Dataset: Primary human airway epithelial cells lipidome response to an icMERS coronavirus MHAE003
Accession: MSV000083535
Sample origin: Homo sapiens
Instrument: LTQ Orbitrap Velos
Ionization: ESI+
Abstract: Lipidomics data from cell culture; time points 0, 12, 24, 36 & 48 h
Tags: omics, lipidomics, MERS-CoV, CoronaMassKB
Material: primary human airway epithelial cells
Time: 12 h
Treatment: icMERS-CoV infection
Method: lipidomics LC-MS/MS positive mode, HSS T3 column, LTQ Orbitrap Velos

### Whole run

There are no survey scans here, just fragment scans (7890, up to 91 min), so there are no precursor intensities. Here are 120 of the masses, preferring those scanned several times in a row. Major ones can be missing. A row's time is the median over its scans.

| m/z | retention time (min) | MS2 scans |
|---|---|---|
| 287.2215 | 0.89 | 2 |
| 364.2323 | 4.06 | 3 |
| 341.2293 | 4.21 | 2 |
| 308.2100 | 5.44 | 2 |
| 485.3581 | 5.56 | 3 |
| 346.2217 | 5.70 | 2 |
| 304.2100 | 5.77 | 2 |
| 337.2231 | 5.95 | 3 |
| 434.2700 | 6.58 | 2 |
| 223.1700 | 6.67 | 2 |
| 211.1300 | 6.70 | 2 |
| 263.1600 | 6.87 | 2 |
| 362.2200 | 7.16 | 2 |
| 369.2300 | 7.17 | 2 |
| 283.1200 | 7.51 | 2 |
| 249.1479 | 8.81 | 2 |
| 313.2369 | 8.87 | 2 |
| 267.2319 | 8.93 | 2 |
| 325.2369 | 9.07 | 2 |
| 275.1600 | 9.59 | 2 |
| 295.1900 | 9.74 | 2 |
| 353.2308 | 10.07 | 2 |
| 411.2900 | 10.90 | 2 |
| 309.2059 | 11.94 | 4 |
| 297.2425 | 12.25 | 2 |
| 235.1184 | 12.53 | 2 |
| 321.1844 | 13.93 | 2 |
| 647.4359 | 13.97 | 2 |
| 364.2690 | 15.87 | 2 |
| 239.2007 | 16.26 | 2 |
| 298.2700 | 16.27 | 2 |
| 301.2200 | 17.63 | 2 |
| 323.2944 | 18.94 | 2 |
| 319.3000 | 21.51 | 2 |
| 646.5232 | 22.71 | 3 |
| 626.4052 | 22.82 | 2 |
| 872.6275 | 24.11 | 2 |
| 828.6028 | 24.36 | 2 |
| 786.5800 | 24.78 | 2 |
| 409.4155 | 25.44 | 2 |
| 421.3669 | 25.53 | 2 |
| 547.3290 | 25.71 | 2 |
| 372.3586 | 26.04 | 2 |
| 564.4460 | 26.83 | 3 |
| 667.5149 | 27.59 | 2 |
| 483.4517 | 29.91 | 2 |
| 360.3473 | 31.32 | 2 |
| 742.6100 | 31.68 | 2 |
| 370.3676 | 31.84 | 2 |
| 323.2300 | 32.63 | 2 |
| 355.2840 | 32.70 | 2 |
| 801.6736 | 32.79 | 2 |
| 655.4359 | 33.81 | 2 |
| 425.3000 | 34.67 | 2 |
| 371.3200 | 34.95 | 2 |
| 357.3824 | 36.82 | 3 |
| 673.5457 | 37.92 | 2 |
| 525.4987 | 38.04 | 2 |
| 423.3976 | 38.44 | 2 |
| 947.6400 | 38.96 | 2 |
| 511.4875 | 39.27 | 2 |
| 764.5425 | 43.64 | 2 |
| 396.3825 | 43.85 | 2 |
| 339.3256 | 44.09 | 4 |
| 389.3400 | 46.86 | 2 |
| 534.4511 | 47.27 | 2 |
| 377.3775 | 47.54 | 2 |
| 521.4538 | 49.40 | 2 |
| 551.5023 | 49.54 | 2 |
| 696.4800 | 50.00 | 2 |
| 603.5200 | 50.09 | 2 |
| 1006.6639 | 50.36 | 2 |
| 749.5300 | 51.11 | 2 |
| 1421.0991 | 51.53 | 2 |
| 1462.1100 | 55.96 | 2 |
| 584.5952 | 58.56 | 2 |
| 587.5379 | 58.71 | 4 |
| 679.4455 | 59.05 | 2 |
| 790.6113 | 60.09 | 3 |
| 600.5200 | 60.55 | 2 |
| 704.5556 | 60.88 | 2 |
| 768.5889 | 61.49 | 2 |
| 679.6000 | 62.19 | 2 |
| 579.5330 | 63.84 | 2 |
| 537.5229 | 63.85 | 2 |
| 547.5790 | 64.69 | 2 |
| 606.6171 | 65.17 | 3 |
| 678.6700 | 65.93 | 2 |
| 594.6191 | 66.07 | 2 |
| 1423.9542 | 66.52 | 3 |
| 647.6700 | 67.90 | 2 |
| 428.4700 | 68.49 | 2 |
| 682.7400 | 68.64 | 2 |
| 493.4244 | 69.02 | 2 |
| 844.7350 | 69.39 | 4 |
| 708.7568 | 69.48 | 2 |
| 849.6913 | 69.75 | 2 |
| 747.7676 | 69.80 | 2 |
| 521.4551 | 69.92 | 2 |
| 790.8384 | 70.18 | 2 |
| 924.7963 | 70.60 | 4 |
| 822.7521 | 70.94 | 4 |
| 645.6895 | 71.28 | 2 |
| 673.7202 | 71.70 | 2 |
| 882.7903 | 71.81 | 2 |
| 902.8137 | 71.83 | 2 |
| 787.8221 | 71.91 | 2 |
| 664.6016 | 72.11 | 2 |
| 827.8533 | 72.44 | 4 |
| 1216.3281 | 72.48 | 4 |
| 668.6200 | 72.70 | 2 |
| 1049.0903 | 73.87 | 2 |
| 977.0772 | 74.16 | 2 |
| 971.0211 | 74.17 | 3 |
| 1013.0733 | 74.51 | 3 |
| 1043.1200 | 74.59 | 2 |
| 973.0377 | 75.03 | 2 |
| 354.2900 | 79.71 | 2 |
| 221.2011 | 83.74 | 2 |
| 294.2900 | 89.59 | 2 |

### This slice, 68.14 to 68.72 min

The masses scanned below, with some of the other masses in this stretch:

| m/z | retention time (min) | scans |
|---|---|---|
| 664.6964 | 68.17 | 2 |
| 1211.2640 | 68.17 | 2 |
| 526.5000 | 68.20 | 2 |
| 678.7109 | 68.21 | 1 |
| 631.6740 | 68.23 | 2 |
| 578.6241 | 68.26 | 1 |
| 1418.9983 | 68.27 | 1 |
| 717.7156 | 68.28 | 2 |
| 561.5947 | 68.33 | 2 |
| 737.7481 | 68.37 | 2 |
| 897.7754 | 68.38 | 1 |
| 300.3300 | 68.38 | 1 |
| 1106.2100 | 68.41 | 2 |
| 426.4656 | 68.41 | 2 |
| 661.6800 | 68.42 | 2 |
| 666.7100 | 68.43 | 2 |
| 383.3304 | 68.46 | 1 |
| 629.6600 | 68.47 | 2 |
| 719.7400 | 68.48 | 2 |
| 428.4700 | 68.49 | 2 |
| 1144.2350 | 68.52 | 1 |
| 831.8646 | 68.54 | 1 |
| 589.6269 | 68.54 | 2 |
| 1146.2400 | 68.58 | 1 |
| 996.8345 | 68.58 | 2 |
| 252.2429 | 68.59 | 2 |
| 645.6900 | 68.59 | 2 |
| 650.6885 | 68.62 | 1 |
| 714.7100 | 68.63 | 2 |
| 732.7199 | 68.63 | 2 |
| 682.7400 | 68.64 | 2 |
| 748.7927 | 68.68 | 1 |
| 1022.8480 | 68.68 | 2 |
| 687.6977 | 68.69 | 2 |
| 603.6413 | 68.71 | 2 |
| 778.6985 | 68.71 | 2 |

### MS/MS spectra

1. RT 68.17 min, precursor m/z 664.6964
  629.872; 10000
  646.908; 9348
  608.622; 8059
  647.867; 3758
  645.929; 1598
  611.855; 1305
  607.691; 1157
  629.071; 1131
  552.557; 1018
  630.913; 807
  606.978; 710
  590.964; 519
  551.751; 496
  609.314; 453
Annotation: Ion formula probably C44H90NO2+. A better scan would help confirm this. Some main peaks are unassigned, so the spectrum may be mixed.

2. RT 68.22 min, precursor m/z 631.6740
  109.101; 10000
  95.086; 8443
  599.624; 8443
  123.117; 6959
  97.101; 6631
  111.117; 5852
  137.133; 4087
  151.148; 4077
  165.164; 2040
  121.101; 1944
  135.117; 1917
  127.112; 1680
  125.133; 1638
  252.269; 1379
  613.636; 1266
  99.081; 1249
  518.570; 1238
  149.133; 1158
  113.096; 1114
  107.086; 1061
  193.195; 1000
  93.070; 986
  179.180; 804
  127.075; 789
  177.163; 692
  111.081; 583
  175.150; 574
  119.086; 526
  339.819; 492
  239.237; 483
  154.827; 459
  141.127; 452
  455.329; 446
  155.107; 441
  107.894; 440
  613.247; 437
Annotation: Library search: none. Formula: undetermined. By mass alone: 165.164 C12H21+, 151.148 C11H19+, 149.133 C11H17+, 137.133 C10H17+, 135.117 C10H15+, 127.112 C8H15O+, 125.133 C9H17+, 123.117 C9H15+, 121.101 C9H13+, 119.086 C9H11+, 111.117 C8H15+, 111.081 C7H11O+, 109.101 C8H13+, 107.086 C8H11+, 99.081 C6H11O+, 97.101 C7H13+, 95.086 C7H11+, 93.070 C7H9+.

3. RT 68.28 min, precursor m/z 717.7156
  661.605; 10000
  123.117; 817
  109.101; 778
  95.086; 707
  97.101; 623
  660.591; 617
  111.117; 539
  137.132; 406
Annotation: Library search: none. Formula: undetermined. By mass alone: 123.117 C9H15+, 111.117 C8H15+, 109.101 C8H13+, 97.101 C7H13+, 95.086 C7H11+.

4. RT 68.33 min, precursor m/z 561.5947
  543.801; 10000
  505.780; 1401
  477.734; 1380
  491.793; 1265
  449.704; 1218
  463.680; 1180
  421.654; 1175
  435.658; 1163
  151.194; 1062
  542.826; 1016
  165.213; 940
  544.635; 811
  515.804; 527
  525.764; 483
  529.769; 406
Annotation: Reads as inorganic or metal-containing ion.

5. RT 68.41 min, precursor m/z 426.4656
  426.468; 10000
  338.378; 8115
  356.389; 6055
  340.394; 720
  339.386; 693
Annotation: Ion formula C28H60NO+; adduct and structure open. Class: Organonitrogen compounds.
Peaks:
  338.378: C23H48N+ (loss of C5H12O)
  340.394: C23H50N+ (loss of C5H10O)
  356.389: C23H50NO+ (loss of C5H10)
  426.468: C28H60NO+ (precursor)

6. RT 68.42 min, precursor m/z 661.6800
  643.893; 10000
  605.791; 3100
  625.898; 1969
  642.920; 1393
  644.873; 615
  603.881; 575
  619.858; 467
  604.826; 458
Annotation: Reads as inorganic or metal-containing ion.

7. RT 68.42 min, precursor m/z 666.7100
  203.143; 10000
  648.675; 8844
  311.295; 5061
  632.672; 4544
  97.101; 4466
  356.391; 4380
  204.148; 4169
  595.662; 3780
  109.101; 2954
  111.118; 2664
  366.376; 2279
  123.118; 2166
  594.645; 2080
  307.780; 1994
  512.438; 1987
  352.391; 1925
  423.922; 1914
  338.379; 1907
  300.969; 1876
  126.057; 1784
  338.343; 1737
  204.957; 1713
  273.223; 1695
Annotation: Ion formula probably C44H92NO2+. A better scan would help confirm this.

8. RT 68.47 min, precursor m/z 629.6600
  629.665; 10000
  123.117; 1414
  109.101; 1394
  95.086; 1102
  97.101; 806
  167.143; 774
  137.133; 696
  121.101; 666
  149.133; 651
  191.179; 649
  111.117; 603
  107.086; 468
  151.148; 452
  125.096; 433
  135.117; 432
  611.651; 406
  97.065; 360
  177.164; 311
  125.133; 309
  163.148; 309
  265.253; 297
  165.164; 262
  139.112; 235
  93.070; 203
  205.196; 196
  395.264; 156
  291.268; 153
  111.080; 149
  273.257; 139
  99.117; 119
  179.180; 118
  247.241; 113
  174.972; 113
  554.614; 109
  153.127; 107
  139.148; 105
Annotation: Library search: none. Candidate ion formulas, none certain: C44H85O+ 0.76. If C44H85O+: assigned product ions: 611.651 C44H83+, 291.268 C20H35O+, 273.257 C20H33+, 265.253 C18H33O+, 205.196 C15H25+, 191.179 C14H23+, 179.180 C13H23+, 177.164 C13H21+, 167.143 C11H19O+, 165.164 C12H21+, 163.148 C12H19+, 153.127 C10H17O+, 151.148 C11H19+, 149.133 C11H17+, 139.148 C10H19+, 139.112 C9H15O+, 137.133 C10H17+, 135.117 C10H15+, 125.133 C9H17+, 125.096 C8H13O+, 123.117 C9H15+, 121.101 C9H13+, 111.117 C8H15+, 111.080 C7H11O+, 109.101 C8H13+, 107.086 C8H11+, 99.117 C7H15+, 97.101 C7H13+, 97.065 C6H9O+, 95.086 C7H11+, 93.070 C7H9+. Neutral losses: H2O to 611.651.

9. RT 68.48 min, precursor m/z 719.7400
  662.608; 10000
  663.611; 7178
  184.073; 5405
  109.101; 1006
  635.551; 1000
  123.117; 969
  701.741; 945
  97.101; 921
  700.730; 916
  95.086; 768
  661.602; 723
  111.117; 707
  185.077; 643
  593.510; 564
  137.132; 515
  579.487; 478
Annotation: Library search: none. Formula: undetermined. By mass alone: 137.132 C10H17+, 123.117 C9H15+, 111.117 C8H15+, 109.101 C8H13+, 97.101 C7H13+, 95.086 C7H11+.

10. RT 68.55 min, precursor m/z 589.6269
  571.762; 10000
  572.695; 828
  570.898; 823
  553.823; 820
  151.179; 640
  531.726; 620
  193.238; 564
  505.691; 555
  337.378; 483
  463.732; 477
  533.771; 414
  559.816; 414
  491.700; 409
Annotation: Reads as inorganic or metal-containing ion.

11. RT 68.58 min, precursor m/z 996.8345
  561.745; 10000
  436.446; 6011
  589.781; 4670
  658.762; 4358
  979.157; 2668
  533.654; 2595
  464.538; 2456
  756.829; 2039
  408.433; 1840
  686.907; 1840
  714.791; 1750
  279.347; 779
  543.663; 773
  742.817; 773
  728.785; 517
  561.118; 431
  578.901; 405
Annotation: Ion formula probably C59H115NO8P+. A better scan would help confirm this.

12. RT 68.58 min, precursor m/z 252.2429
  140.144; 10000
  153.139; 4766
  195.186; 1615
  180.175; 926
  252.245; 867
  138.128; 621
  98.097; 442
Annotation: Likely formula C15H29N3 ([M+H]+, ion C15H30N3+).
Peaks:
  98.097: C6H12N+ (loss of C9H18N2)
  138.128: C9H16N+ (loss of C6H14N2)
  140.144: C9H18N+ (loss of C6H12N2)
  153.139: C9H17N2+ (loss of C6H13N)
  180.175: C12H22N+ (loss of C3H8N2)
  195.186: C12H23N2+ (loss of C3H7N)
  252.245: C15H30N3+ (precursor)

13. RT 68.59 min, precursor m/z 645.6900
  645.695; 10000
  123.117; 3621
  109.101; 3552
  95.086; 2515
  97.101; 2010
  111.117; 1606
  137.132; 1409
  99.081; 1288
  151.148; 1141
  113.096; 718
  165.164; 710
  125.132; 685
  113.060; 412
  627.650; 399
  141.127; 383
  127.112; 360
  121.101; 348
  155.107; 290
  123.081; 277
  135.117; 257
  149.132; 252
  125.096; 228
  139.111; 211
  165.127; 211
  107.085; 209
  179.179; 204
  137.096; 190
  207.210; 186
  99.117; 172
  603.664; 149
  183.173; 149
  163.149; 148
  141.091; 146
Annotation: Ion formula probably C45H89O+.
Peaks:
  95.086: C7H11+
  97.101: C7H13+
  99.081: C6H11O+
  99.117: C7H15+
  107.085: C8H11+
  109.101: C8H13+
  111.117: C8H15+
  113.096: C7H13O+
  121.101: C9H13+
  123.117: C9H15+
  125.096: C8H13O+
  125.132: C9H17+
  127.112: C8H15O+
  135.117: C10H15+
  137.132: C10H17+
  139.111: C9H15O+
  141.127: C9H17O+
  149.132: C11H17+
  151.148: C11H19+
  163.149: C12H19+
  165.164: C12H21+
  179.179: C13H23+
  183.173: C12H23O+
  207.210: C15H27+
  645.695: C45H89O+ (precursor)

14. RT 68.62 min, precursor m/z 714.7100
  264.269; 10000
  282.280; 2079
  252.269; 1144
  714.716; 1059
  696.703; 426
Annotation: Ion formula C48H92NO2+; adduct and structure open. Class: Sphingolipids.
Peaks:
  252.269: C17H34N+
  264.269: C18H34N+
  282.280: C18H36NO+
  696.703: C48H90NO+ (loss of H2O)
  714.716: C48H92NO2+ (precursor)

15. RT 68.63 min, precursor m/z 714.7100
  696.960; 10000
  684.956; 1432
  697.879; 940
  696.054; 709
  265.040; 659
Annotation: Ion formula C48H92NO2+; adduct and structure open. A better scan would help confirm this. Some main peaks are unassigned, so the spectrum may be mixed.

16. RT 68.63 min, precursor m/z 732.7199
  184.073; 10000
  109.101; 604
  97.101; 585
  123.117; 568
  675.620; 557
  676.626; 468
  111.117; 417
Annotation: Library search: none. Formula: undetermined. By mass alone: 123.117 C9H15+, 109.101 C8H13+, 97.101 C7H13+.

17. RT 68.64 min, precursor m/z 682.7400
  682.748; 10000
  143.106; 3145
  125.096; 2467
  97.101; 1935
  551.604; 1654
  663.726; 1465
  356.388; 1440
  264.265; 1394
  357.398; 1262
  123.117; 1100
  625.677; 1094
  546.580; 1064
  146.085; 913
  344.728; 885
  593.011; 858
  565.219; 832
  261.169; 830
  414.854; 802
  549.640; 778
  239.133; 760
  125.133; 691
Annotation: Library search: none. Formula: undetermined. By mass alone: 125.133 C9H17+, 125.096 C8H13O+, 123.117 C9H15+, 97.101 C7H13+.

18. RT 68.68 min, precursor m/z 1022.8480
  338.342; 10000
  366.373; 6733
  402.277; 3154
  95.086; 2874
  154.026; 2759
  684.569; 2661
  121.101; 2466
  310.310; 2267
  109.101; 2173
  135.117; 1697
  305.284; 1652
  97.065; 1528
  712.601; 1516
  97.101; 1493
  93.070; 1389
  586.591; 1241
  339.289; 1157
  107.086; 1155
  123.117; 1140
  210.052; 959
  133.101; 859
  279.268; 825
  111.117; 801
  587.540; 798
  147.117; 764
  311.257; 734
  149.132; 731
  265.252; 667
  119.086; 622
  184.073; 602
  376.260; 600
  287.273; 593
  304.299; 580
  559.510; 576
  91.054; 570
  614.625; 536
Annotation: Ion formula probably C68H112NO5+. Another ion of the same compound would help confirm this.
Peaks:
  91.054: C7H7+
  93.070: C7H9+
  95.086: C7H11+
  97.065: C6H9O+
  97.101: C7H13+
  107.086: C8H11+
  109.101: C8H13+
  111.117: C8H15+
  119.086: C9H11+
  121.101: C9H13+
  123.117: C9H15+
  133.101: C10H13+
  135.117: C10H15+
  147.117: C11H15+
  149.132: C11H17+
  154.026: C7H6O4+•
  265.252: C18H33O+
  279.268: C19H35O+
  287.273: C21H35+
  304.299: C21H38N+
  305.284: C21H37O+
  310.310: C20H40NO+
  311.257: C19H35O3+
  338.342: C22H44NO+
  339.289: C21H39O3+
  366.373: C24H48NO+
  402.277: C25H38O4+•
  586.591: C40H76NO+
  587.540: C39H71O3+
  614.625: C42H80NO+

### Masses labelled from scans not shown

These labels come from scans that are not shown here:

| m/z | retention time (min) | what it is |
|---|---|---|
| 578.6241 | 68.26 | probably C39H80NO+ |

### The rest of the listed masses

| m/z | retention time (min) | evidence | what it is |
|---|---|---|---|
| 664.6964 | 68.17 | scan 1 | tentatively C44H90NO2+ (the spectrum may be mixed) |
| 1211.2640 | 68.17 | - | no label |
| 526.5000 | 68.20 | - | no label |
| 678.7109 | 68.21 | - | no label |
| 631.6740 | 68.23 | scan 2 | no label |
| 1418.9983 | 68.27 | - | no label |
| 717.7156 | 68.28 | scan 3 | no label |
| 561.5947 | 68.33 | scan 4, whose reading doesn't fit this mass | no label |
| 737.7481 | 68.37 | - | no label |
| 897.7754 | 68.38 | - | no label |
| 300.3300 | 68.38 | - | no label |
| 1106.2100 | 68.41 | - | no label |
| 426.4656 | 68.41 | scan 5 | C28H60NO+ |
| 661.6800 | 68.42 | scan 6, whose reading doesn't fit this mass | no label |
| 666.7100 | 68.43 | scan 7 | tentatively C44H92NO2+ |
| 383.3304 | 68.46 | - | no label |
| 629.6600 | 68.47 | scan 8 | no label |
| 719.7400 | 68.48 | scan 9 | no label |
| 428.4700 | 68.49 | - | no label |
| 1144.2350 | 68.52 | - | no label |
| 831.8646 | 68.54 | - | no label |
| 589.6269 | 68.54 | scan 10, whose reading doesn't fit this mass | no label |
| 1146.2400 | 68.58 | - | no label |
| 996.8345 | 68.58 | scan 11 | tentatively C59H115NO8P+ |
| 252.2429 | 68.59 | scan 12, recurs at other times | probably C15H29N3 [M+H]+ (perhaps background, or a peak's tail) |
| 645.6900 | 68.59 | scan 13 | tentatively C45H89O+ |
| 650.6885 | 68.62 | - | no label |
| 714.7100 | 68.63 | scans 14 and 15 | C48H92NO2+ |
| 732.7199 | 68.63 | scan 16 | no label |
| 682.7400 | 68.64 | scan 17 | no label |
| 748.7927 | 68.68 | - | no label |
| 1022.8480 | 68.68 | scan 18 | tentatively C68H112NO5+ |
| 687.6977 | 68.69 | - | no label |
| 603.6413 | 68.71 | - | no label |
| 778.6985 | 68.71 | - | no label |